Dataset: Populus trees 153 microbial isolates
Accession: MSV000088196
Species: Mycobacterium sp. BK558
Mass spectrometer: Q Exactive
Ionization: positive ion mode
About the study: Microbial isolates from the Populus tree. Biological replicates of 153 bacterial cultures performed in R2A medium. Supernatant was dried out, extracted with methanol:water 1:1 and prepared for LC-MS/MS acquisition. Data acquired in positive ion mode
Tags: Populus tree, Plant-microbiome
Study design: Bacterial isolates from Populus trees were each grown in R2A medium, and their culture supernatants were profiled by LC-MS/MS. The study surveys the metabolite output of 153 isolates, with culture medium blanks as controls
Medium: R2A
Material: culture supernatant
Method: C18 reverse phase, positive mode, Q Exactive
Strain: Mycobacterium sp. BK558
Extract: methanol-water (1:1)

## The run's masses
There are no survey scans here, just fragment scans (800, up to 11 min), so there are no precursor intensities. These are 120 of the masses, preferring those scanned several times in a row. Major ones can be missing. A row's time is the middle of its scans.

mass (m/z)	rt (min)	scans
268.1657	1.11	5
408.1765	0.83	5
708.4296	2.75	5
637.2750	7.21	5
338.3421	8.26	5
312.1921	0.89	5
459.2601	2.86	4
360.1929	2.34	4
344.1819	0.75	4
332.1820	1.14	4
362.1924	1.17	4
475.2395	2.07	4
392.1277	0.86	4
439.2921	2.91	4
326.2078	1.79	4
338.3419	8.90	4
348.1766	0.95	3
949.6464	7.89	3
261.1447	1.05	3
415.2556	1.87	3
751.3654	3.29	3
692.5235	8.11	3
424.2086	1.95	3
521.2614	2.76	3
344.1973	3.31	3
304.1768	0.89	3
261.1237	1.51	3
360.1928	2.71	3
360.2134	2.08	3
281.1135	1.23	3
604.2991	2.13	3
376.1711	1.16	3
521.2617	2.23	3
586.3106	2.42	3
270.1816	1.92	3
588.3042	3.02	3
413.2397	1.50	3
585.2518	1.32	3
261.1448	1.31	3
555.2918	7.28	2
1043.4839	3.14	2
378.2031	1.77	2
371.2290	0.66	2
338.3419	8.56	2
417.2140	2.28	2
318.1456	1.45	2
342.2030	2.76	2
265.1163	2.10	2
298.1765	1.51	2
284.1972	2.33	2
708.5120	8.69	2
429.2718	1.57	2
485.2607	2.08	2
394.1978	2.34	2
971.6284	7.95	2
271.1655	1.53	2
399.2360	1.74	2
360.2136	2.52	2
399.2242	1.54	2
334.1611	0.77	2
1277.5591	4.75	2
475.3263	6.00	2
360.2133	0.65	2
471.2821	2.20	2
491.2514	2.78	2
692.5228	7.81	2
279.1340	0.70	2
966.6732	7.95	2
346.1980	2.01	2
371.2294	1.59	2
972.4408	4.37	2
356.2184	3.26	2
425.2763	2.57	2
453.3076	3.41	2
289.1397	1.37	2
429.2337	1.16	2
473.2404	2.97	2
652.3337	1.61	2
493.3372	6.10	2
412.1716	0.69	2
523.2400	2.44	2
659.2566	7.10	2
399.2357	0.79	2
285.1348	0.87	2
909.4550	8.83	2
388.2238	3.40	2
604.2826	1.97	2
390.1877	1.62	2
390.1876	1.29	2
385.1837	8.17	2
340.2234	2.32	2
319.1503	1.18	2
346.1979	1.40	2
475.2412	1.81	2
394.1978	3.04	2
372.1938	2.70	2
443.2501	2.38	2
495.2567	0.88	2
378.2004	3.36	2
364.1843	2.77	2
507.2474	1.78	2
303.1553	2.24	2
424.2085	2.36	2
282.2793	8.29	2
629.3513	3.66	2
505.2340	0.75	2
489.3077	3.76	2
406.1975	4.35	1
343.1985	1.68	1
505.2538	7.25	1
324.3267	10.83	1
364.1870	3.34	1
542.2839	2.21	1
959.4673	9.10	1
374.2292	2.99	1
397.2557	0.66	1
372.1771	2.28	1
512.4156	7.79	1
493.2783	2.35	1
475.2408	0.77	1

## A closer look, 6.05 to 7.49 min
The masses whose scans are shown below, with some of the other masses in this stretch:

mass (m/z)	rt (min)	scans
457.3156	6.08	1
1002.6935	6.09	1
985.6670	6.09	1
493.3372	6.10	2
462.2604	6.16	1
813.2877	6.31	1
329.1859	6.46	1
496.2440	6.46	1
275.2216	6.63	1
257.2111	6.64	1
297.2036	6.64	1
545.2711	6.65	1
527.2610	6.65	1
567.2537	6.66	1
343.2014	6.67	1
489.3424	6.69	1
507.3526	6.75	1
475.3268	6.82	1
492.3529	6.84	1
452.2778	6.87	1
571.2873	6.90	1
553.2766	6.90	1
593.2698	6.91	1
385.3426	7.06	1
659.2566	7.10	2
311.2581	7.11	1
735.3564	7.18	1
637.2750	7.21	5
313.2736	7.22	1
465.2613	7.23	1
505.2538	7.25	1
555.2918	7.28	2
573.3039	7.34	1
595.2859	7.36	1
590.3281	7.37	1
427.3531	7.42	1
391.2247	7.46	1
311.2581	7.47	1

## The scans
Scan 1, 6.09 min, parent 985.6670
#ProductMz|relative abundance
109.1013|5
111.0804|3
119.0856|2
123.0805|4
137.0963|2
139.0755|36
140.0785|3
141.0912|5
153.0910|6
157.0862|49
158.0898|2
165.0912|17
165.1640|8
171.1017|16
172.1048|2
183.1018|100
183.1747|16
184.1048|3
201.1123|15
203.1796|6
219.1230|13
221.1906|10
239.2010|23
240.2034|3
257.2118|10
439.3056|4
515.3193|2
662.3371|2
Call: By mass alone: 171.1017 C9H15O3+, 165.1640 C12H21+, 157.0862 C8H13O3+.

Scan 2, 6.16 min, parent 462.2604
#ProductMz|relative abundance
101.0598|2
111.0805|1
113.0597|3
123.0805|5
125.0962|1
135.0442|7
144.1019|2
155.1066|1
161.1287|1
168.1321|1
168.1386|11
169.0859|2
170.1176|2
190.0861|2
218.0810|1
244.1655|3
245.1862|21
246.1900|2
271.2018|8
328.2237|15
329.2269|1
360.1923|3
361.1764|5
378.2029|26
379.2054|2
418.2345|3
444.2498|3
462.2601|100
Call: Ion formula probably C24H36N3O6+.
Peaks:
- 101.0598 = C5H9O2+
- 111.0805 = C7H11O+
- 113.0597 = C6H9O2+
- 123.0805 = C8H11O+
- 125.0962 = C8H13O+
- 135.0442 = C8H7O2+
- 144.1019 = C7H14NO2+
- 155.1066 = C9H15O2+
- 161.1287 = C7H17N2O2+
- 168.1386 = C10H18NO+
- 169.0859 = C9H13O3+
- 170.1176 = C9H16NO2+
- 190.0861 = C11H12NO2+
- 218.0810 = C12H12NO3+
- 244.1655 = C11H22N3O3+
- 245.1862 = C12H25N2O3+
- 271.2018 = C14H27N2O3+ (C10H9NO3 lost)
- 328.2237 = C16H30N3O4+ (C8H6O2 lost)
- 360.1923 = C19H26N3O4+ (C5H10O2 lost)
- 361.1764 = C19H25N2O5+ (C5H11NO lost)
- 378.2029 = C19H28N3O5+ (C5H8O lost)
- 418.2345 = C22H32N3O5+ (C2H4O lost)
- 444.2498 = C24H34N3O5+ (H2O lost)
- 462.2601 = precursor

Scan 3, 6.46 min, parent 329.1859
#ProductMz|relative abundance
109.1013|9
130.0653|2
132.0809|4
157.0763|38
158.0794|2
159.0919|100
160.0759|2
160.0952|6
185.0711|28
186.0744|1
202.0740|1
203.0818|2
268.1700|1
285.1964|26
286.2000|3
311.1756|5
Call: Ion C19H25N2O3+, likely [M+H]+ of C19H24N2O3; structure open.
Peaks:
- 109.1013 = C8H13+
- 132.0809 = C9H10N+ (C10H15NO3 lost)
- 157.0763 = C10H9N2+ (C9H16O3 lost)
- 159.0919 = C10H11N2+ (C9H14O3 lost)
- 185.0711 = C11H9N2O+ (C8H16O2 lost)
- 285.1964 = C18H25N2O+ (CO2 lost)
- 311.1756 = C19H23N2O2+ (H2O lost)

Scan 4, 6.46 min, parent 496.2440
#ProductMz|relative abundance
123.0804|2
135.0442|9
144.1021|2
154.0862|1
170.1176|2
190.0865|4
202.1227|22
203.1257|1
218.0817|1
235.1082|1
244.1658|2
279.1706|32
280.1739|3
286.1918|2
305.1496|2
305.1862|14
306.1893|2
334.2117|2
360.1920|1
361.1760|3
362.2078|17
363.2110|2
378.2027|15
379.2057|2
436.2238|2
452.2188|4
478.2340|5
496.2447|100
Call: Ion C27H34N3O6+, likely [M+H]+ of C27H33N3O6; structure open.
Peaks:
- 123.0804 = C8H11O+
- 135.0442 = C8H7O2+
- 144.1021 = C7H14NO2+
- 170.1176 = C9H16NO2+
- 190.0865 = C11H12NO2+
- 202.1227 = C13H16NO+
- 244.1658 = C11H22N3O3+
- 279.1706 = C15H23N2O3+
- 286.1918 = C17H24N3O+
- 305.1496 = C16H21N2O4+ (C11H13NO2 lost)
- 305.1862 = C17H25N2O3+ (C10H9NO3 lost)
- 334.2117 = C18H28N3O3+ (C9H6O3 lost)
- 361.1760 = C19H25N2O5+ (C8H9NO lost)
- 362.2078 = C19H28N3O4+ (C8H6O2 lost)
- 378.2027 = C19H28N3O5+ (C8H6O lost)
- 436.2238 = C25H30N3O4+ (C2H4O2 lost)
- 452.2188 = C25H30N3O5+ (C2H4O lost)
- 478.2340 = C27H32N3O5+ (H2O lost)
- 496.2447 = precursor

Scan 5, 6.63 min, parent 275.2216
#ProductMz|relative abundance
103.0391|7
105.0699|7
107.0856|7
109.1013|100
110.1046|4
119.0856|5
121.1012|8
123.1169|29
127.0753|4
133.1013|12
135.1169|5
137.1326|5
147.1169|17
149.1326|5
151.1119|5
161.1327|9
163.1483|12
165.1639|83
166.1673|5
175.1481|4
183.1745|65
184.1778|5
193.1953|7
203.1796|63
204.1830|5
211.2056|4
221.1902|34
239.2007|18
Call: Ion C15H31O4+, likely [M+H]+ of C15H30O4; structure open.
Peaks:
- 103.0391 = C4H7O3+ (C11H24O lost)
- 105.0699 = C8H9+
- 107.0856 = C8H11+
- 109.1013 = C8H13+
- 119.0856 = C9H11+
- 121.1012 = C9H13+
- 123.1169 = C9H15+
- 127.0753 = C7H11O2+
- 133.1013 = C10H13+
- 135.1169 = C10H15+
- 137.1326 = C10H17+
- 147.1169 = C11H15+
- 149.1326 = C11H17+
- 151.1119 = C10H15O+
- 161.1327 = C12H17+
- 163.1483 = C12H19+
- 165.1639 = C12H21+
- 183.1745 = C12H23O+ (C3H8O3 lost)
- 193.1953 = C14H25+
- 203.1796 = C15H23+
- 221.1902 = C15H25O+ (3 H2O lost)
- 239.2007 = C15H27O2+ (2 H2O lost)

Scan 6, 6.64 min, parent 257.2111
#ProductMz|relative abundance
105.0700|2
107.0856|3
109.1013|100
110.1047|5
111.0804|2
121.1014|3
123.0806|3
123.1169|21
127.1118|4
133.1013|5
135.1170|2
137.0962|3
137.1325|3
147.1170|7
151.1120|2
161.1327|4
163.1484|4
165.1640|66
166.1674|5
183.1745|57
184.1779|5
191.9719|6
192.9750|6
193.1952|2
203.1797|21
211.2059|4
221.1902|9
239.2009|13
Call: Comes out with scan 5, and together they fit one molecule, C15H30O4, as [M+H]+ there and [M+H-H2O]+ here. So this ion is probably C15H29O3+.
Peaks:
- 109.1013 = C8H13+ (C7H16O3 lost)
- 123.1169 = C9H15+ (C6H14O3 lost)
- 133.1013 = C10H13+
- 163.1484 = C12H19+
- 165.1640 = C12H21+ (C3H8O3 lost)
- 183.1745 = C12H23O+ (C3H6O2 lost)
- 203.1797 = C15H23+ (3 H2O lost)
- 221.1902 = C15H25O+ (2 H2O lost)
- 239.2009 = C15H27O2+ (H2O lost)

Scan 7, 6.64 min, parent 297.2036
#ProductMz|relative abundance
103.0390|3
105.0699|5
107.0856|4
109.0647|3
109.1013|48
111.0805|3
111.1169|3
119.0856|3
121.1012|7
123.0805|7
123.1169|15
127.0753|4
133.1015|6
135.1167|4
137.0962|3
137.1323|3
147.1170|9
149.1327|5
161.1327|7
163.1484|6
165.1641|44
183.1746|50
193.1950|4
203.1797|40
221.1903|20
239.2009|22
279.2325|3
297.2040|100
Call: Comes out with scan 5, and the two masses fit one molecule, C15H30O4, as [M+H]+ there and [M+Na]+ here. The ion is then C15H30NaO4+.
Peaks:
- 103.0390 = C4H7O3+ (C11H23NaO lost)
- 105.0699 = C8H9+
- 107.0856 = C8H11+
- 109.0647 = C7H9O+
- 109.1013 = C8H13+
- 111.0805 = C7H11O+
- 111.1169 = C8H15+ (C7H15NaO4 lost)
- 119.0856 = C9H11+
- 121.1012 = C9H13+
- 123.0805 = C8H11O+
- 123.1169 = C9H15+
- 127.0753 = C7H11O2+
- 133.1015 = C10H13+
- 135.1167 = C10H15+
- 137.0962 = C9H13O+
- 137.1323 = C10H17+
- 147.1170 = C11H15+
- 149.1327 = C11H17+
- 161.1327 = C12H17+
- 163.1484 = C12H19+
- 165.1641 = C12H21+
- 183.1746 = C12H23O+ (C3H7NaO3 lost)
- 193.1950 = C14H25+
- 203.1797 = C15H23+
- 221.1903 = C15H25O+
- 239.2009 = C15H27O2+
- 297.2040 = precursor

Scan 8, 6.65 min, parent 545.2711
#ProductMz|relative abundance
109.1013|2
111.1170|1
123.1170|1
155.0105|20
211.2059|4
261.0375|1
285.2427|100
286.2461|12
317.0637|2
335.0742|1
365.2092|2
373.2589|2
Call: Likely the lipid LPI 14:0 (C23H45O12P, [M+H]+).
Peaks:
- 155.0105 = C3H8O5P+
- 211.2059 = C14H27O+
- 285.2427 = C17H33O3+

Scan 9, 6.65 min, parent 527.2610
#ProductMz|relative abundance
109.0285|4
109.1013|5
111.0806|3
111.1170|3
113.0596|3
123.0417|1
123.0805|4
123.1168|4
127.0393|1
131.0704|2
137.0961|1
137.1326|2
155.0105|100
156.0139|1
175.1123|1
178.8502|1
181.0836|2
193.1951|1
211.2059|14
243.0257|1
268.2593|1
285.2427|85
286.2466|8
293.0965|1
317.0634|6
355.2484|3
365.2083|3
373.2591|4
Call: The ion is C23H44O11P+. Another ion of the same compound would help confirm this.
Peaks:
- 109.1013 = C8H13+
- 123.0805 = C8H11O+
- 123.1168 = C9H15+
- 155.0105 = C3H8O5P+
- 211.2059 = C14H27O+
- 285.2427 = C17H33O3+
- 317.0634 = C9H18O10P+
- 373.2591 = C20H37O6+ (C3H7O5P lost)

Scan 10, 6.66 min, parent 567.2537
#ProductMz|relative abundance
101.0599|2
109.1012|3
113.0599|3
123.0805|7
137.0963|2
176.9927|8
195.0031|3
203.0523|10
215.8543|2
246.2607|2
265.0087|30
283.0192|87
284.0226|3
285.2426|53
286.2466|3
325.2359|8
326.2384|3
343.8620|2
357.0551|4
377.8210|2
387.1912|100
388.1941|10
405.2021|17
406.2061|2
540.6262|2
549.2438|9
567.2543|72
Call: Appears at about the same time as scan 8, and together they fit one molecule, C23H45O12P, as [M+H]+ there and [M+Na]+ here. Tentatively the lipid LPI 14:0 (C23H45O12P, [M+Na]+).
Peaks:
- 123.0805 = C8H11O+
- 176.9927 = C3H7NaO5P+
- 203.0523 = C6H12NaO6+
- 265.0087 = C6H11NaO8P+
- 283.0192 = C6H13NaO9P+
- 285.2426 = C17H33O3+
- 325.2359 = C17H34NaO4+
- 387.1912 = C17H33NaO6P+ (C6H12O6 lost)
- 405.2021 = C17H35NaO7P+ (C6H10O5 lost)
- 549.2438 = C23H43NaO11P+ (H2O lost)
- 567.2543 = precursor

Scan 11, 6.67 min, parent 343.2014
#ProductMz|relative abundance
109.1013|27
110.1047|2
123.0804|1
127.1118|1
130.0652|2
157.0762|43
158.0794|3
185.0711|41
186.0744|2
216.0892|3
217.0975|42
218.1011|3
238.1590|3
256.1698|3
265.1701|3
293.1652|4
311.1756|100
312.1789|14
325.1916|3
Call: Ion C20H27N2O3+, likely [M+H]+ of C20H26N2O3; structure open.
Peaks:
- 109.1013 = C8H13+
- 157.0762 = C10H9N2+ (C10H18O3 lost)
- 185.0711 = C11H9N2O+ (C9H18O2 lost)
- 217.0975 = C12H13N2O2+ (C8H14O lost)
- 311.1756 = C19H23N2O2+ (CH4O lost)

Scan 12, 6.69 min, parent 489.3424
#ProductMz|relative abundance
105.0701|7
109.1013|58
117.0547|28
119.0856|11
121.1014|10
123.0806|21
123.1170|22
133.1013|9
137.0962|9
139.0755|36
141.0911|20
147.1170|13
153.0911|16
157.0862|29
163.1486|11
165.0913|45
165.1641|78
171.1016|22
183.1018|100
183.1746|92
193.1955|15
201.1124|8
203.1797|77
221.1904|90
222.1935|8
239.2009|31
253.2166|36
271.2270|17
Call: Ion formula probably C26H49O8+.
Peaks:
- 105.0701 = C8H9+
- 109.1013 = C8H13+
- 117.0547 = C5H9O3+
- 119.0856 = C9H11+
- 121.1014 = C9H13+
- 123.0806 = C8H11O+
- 123.1170 = C9H15+
- 133.1013 = C10H13+
- 137.0962 = C9H13O+
- 139.0755 = C8H11O2+
- 141.0911 = C8H13O2+
- 147.1170 = C11H15+
- 153.0911 = C9H13O2+
- 157.0862 = C8H13O3+
- 163.1486 = C12H19+
- 165.0913 = C10H13O2+
- 165.1641 = C12H21+
- 171.1016 = C9H15O3+
- 183.1018 = C10H15O3+
- 183.1746 = C12H23O+
- 193.1955 = C14H25+
- 201.1124 = C10H17O4+
- 203.1797 = C15H23+
- 221.1904 = C15H25O+
- 239.2009 = C15H27O2+
- 253.2166 = C16H29O2+
- 271.2270 = C16H31O3+

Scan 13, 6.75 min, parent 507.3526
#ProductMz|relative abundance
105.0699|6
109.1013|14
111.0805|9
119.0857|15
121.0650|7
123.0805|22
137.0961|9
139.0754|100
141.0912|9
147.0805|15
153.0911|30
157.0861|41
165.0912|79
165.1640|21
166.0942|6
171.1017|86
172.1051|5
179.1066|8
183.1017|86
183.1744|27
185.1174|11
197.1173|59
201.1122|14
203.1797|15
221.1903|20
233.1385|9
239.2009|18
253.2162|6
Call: Tentative formulas, best first: C26H51O9+, score 0.81. The first would be C26H50O9 as [M+H]+. Assuming C26H51O9+: peaks explained: 253.2162 C16H29O2+, 239.2009 C15H27O2+, 233.1385 C11H21O5+, 221.1903 C15H25O+, 203.1797 C15H23+, 201.1122 C10H17O4+, 197.1173 C11H17O3+, 185.1174 C10H17O3+, 183.1744 C12H23O+, 183.1017 C10H15O3+, 179.1066 C11H15O2+, 171.1017 C9H15O3+, 165.1640 C12H21+, 165.0912 C10H13O2+, 157.0861 C8H13O3+, 153.0911 C9H13O2+, 147.0805 C10H11O+, 141.0912 C8H13O2+, 139.0754 C8H11O2+, 137.0961 C9H13O+, 123.0805 C8H11O+, 121.0650 C8H9O+, 119.0857 C9H11+, 111.0805 C7H11O+, 109.1013 C8H13+, 105.0699 C8H9+.

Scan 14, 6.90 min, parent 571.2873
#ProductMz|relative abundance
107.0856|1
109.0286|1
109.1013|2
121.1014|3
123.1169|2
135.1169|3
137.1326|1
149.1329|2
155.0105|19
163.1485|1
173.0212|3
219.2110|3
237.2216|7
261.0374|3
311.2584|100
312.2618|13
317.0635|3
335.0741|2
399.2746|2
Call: Tentatively the lipid LPI 16:1 (C25H47O12P, [M+H]+).
Peaks:
- 155.0105 = C3H8O5P+
- 237.2216 = C16H29O+
- 311.2584 = C19H35O3+

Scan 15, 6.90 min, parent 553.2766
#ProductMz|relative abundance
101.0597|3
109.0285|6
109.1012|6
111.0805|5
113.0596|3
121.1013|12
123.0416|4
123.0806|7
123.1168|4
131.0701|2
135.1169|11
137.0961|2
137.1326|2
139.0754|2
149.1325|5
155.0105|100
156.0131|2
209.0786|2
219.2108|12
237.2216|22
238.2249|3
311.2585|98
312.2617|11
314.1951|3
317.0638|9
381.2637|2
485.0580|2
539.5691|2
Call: Comes out with scan 14, and together they fit one molecule, C25H47O12P, as [M+H]+ there and [M+H-H2O]+ here. Likely the lipid LPI 16:1 (C25H47O12P, [M+H-H2O]+).
Peaks:
- 109.0285 = C6H5O2+
- 109.1012 = C8H13+
- 111.0805 = C7H11O+
- 121.1013 = C9H13+
- 123.0806 = C8H11O+
- 123.1168 = C9H15+
- 135.1169 = C10H15+
- 149.1325 = C11H17+
- 155.0105 = C3H8O5P+
- 219.2108 = C16H27+
- 237.2216 = C16H29O+
- 311.2585 = C19H35O3+
- 317.0638 = C9H18O10P+

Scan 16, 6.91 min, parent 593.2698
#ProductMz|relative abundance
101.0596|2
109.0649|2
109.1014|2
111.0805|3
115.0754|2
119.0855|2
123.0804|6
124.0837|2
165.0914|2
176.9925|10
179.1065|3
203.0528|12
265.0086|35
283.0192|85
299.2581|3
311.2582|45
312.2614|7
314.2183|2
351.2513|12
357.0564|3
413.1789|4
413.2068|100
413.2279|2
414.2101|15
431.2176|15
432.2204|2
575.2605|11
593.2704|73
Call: Elutes with scan 14, and together they fit one molecule, C25H47O12P, as [M+H]+ there and [M+Na]+ here. That would make the ion C25H47NaO12P+.
Peaks:
- 123.0804 = C8H11O+
- 176.9925 = C3H7NaO5P+
- 203.0528 = C6H12NaO6+
- 265.0086 = C6H11NaO8P+
- 283.0192 = C6H13NaO9P+
- 311.2582 = C19H35O3+
- 351.2513 = C19H36NaO4+
- 413.2068 = C19H35NaO6P+ (C6H12O6 lost)
- 431.2176 = C19H37NaO7P+ (C6H10O5 lost)
- 575.2605 = C25H45NaO11P+ (H2O lost)
- 593.2704 = precursor

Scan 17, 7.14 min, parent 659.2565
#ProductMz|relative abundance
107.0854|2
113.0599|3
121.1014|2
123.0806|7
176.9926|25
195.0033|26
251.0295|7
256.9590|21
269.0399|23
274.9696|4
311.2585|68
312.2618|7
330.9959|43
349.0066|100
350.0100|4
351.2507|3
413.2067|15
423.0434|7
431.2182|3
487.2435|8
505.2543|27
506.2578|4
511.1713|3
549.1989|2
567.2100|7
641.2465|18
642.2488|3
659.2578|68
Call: Precursor loses H2O to 641.2465. By mass alone: 123.0806 C8H11O+.

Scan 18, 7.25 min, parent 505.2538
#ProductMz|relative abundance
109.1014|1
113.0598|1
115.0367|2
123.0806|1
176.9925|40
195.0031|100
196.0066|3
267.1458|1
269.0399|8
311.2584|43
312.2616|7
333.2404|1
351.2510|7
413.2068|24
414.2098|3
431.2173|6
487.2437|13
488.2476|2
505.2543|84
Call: [M+Na]+ of LPG 16:1, C22H43O9P.
Peaks:
- 176.9925 = C3H7NaO5P+
- 195.0031 = C3H9NaO6P+
- 269.0399 = C6H15NaO8P+
- 311.2584 = C19H35O3+ (C3H8NaO6P lost)
- 351.2510 = C19H36NaO4+ (C3H7O5P lost)
- 413.2068 = C19H35NaO6P+ (C3H8O3 lost)
- 431.2173 = C19H37NaO7P+ (C3H6O2 lost)
- 487.2437 = C22H41NaO8P+ (H2O lost)
- 505.2543 = precursor

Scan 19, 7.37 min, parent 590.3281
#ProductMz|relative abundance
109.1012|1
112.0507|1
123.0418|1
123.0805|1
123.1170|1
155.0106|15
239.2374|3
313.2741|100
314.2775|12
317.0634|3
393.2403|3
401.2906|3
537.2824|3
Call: Likely the lipid LPI 16:0 (C25H49O12P, [M+NH4]+).
Peaks:
- 155.0106 = C3H8O5P+
- 313.2741 = C19H37O3+

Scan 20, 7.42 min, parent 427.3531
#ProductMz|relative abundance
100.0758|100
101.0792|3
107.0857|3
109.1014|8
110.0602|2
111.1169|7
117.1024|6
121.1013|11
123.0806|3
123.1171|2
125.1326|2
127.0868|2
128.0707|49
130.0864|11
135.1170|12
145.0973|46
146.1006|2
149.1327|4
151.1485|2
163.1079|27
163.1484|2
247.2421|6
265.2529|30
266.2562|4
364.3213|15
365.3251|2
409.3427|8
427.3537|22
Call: Ion C24H47N2O4+, likely [M+H]+ of C24H46N2O4; structure open. Likely class: Carboxylic acids and derivatives.
Peaks:
- 100.0758 = C5H10NO+
- 109.1014 = C8H13+
- 111.1169 = C8H15+
- 117.1024 = C5H13N2O+
- 121.1013 = C9H13+
- 128.0707 = C6H10NO2+
- 130.0864 = C6H12NO2+
- 135.1170 = C10H15+
- 145.0973 = C6H13N2O2+
- 149.1327 = C11H17+
- 163.1079 = C6H15N2O3+
- 247.2421 = C18H31+ (C6H16N2O4 lost)
- 265.2529 = C18H33O+ (C6H14N2O3 lost)
- 364.3213 = C23H42NO2+ (CH5NO2 lost)
- 409.3427 = C24H45N2O3+ (H2O lost)
- 427.3537 = precursor

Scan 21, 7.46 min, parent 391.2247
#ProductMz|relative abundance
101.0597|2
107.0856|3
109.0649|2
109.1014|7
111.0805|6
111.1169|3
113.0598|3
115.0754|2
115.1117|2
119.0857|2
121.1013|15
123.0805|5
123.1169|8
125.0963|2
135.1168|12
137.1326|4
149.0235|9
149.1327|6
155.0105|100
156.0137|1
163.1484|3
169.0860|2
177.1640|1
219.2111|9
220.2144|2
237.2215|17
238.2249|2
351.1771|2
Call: Ion formula probably C19H36O6P+.
Peaks:
- 109.1014 = C8H13+
- 111.0805 = C7H11O+
- 121.1013 = C9H13+
- 123.0805 = C8H11O+
- 123.1169 = C9H15+
- 135.1168 = C10H15+
- 149.0235 = C8H5O3+
- 149.1327 = C11H17+
- 155.0105 = C3H8O5P+
- 219.2111 = C16H27+ (C3H9O6P lost)
- 237.2215 = C16H29O+ (C3H7O5P lost)
Candidates for C19H35O6P [M+H]+, with the chance of each:
- CCCCCCC=CCCCCCCCC(=O)OCC1COP(=O)(O)O1, p=0.29
- something else, p=0.71

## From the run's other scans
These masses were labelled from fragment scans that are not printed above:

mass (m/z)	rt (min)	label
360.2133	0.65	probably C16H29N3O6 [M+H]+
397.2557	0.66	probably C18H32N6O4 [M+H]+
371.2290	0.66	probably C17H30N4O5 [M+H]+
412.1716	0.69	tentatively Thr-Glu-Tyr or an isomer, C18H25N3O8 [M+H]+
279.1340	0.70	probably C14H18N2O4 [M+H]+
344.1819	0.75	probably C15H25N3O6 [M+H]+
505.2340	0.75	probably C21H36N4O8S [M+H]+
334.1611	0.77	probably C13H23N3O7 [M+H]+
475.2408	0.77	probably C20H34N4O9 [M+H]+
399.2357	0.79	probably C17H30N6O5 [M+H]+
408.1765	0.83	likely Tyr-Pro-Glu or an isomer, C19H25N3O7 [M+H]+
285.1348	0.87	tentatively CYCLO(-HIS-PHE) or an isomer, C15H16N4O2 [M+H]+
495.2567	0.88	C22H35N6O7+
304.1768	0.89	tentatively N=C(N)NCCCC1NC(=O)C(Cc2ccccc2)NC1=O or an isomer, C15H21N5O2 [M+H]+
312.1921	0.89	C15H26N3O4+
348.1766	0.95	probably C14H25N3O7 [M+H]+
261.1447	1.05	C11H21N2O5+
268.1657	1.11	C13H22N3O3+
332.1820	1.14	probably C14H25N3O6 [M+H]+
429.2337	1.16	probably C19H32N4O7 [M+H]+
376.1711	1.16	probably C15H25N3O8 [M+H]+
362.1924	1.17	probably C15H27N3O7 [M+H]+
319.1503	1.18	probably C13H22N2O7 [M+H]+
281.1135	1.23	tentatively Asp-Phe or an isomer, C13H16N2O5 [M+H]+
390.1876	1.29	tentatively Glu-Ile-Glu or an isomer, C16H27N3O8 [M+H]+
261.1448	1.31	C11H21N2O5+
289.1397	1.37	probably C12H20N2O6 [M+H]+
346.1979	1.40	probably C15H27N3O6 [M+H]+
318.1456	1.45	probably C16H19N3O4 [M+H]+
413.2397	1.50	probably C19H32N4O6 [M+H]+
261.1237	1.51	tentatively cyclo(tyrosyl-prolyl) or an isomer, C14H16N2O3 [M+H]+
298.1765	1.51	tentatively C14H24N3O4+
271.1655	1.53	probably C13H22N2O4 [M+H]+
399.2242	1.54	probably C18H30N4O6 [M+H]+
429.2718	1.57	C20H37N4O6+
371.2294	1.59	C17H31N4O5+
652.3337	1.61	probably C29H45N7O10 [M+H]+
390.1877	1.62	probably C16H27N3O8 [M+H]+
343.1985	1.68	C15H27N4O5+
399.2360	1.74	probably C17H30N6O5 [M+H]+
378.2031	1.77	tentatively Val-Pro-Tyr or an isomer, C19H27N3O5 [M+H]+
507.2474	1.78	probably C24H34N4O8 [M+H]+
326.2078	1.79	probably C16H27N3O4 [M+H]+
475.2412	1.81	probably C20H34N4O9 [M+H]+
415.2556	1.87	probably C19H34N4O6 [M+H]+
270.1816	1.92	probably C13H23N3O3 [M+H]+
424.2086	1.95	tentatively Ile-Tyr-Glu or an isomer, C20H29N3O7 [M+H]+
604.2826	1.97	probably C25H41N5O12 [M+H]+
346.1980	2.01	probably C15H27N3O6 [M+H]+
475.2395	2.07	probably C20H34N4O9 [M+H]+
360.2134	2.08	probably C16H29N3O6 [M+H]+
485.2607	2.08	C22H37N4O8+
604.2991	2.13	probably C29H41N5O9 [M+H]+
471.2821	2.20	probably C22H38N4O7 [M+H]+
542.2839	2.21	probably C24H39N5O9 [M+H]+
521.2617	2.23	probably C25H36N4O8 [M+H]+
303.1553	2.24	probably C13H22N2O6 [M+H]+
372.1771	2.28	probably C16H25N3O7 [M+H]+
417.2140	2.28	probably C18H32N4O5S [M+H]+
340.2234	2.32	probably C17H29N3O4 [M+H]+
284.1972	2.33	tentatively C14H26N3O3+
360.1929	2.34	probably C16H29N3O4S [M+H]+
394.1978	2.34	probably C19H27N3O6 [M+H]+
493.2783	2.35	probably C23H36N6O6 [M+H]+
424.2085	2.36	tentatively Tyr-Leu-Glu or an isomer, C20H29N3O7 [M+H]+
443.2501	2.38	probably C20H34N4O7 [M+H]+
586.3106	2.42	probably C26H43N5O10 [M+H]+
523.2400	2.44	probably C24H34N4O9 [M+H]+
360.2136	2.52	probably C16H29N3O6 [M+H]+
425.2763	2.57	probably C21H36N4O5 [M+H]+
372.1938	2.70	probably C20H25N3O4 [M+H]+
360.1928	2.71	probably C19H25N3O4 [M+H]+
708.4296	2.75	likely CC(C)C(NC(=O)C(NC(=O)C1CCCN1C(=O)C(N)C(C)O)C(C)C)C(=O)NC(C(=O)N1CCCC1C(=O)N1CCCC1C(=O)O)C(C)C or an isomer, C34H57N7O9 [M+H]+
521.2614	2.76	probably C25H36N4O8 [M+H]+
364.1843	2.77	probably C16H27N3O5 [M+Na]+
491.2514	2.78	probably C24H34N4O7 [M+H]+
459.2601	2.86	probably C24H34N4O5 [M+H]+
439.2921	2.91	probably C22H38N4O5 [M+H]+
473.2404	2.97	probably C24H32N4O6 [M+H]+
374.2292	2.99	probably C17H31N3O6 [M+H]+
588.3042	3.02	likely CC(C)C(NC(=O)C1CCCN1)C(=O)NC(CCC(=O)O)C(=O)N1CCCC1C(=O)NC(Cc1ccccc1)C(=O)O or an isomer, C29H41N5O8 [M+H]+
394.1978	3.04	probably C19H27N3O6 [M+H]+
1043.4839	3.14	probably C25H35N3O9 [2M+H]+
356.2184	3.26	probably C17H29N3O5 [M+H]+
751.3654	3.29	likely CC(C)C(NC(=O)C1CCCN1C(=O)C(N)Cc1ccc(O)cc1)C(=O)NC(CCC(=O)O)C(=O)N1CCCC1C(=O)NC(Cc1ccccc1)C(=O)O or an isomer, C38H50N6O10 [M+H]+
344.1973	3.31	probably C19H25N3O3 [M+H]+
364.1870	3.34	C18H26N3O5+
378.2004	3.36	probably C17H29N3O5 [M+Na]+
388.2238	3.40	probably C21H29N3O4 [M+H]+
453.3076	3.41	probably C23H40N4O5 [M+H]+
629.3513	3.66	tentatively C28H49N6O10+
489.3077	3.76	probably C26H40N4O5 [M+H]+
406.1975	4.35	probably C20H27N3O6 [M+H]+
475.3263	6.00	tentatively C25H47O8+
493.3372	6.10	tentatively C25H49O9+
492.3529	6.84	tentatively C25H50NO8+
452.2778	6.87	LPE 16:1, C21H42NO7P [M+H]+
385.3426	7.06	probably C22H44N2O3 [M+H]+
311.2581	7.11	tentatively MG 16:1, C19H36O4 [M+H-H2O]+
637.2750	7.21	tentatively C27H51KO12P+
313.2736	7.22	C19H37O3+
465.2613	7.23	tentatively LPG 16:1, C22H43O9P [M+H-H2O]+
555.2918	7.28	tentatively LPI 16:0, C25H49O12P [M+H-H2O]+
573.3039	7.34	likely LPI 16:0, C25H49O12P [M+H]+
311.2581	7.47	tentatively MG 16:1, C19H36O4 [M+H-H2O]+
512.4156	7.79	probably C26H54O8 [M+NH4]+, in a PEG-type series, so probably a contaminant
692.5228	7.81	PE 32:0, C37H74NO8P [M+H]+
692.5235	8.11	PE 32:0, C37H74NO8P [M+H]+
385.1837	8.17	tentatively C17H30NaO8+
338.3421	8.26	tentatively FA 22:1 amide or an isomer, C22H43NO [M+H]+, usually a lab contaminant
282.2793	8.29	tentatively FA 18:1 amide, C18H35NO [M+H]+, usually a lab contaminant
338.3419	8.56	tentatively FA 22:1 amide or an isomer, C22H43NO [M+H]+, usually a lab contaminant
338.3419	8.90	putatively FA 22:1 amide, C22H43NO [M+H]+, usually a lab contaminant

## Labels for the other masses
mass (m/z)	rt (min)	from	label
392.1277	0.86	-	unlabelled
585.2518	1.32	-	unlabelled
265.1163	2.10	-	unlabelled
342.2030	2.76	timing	probably [M+H]+ of the molecule that gives 364.1843 (C16H27N3O5)
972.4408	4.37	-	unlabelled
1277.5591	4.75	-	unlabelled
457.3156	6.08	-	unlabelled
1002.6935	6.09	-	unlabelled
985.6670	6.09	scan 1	unlabelled
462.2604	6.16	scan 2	tentatively C24H36N3O6+
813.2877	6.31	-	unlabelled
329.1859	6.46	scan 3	probably C19H24N2O3 [M+H]+
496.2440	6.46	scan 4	probably C27H33N3O6 [M+H]+
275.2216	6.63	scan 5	probably C15H30O4 [M+H]+
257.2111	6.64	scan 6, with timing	probably [M+H-H2O]+ of the molecule that gives 275.2216 (C15H30O4)
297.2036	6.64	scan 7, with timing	probably [M+Na]+ of the molecule that gives 275.2216 (C15H30O4)
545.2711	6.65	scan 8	likely LPI 14:0, C23H45O12P [M+H]+
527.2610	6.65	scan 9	probably C23H44O11P+
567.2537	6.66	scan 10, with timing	probably [M+Na]+ of the molecule that gives 545.2711 (likely LPI 14:0)
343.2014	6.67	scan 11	probably C20H26N2O3 [M+H]+
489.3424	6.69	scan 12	tentatively C26H49O8+
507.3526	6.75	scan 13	unlabelled
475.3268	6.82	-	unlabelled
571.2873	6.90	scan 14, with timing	probably [M+H]+ of the molecule that gives 553.2766 (likely LPI 16:1)
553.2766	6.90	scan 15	likely LPI 16:1, C25H47O12P [M+H-H2O]+
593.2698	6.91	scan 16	probably C25H47O12P [M+Na]+
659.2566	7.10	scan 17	unlabelled
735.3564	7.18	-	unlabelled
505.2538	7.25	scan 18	LPG 16:1, C22H43O9P [M+Na]+
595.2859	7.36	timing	probably [M+Na]+ of the molecule that gives 573.3039 (likely LPI 16:0)
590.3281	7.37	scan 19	likely LPI 16:0, C25H49O12P [M+NH4]+
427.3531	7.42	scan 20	probably C24H46N2O4 [M+H]+
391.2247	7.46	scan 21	tentatively C19H36O6P+
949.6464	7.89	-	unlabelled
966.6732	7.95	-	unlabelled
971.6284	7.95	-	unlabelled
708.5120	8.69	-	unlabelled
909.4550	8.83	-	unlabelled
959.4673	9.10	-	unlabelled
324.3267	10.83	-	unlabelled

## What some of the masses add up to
- At 2.77 min, 2 masses probably come from one molecule, C16H27N3O5: 364.1843 [M+Na]+ and 342.2030 [M+H]+.
- At 6.63 min, 3 masses probably come from one molecule, C15H30O4: 275.2216 [M+H]+, 297.2036 [M+Na]+ and 257.2111 [M+H-H2O]+.
- At 6.65 min, 2 masses probably come from one molecule, likely LPI 14:0 (C23H45O12P): 545.2711 [M+H]+ and 567.2537 [M+Na]+.
- At 6.90 min, 2 masses probably come from one molecule, likely LPI 16:1 (C25H47O12P): 553.2766 [M+H-H2O]+ and 571.2873 [M+H]+.
- At 7.34 min, 2 masses probably come from one molecule, likely LPI 16:0 (C25H49O12P): 573.3039 [M+H]+ and 595.2859 [M+Na]+.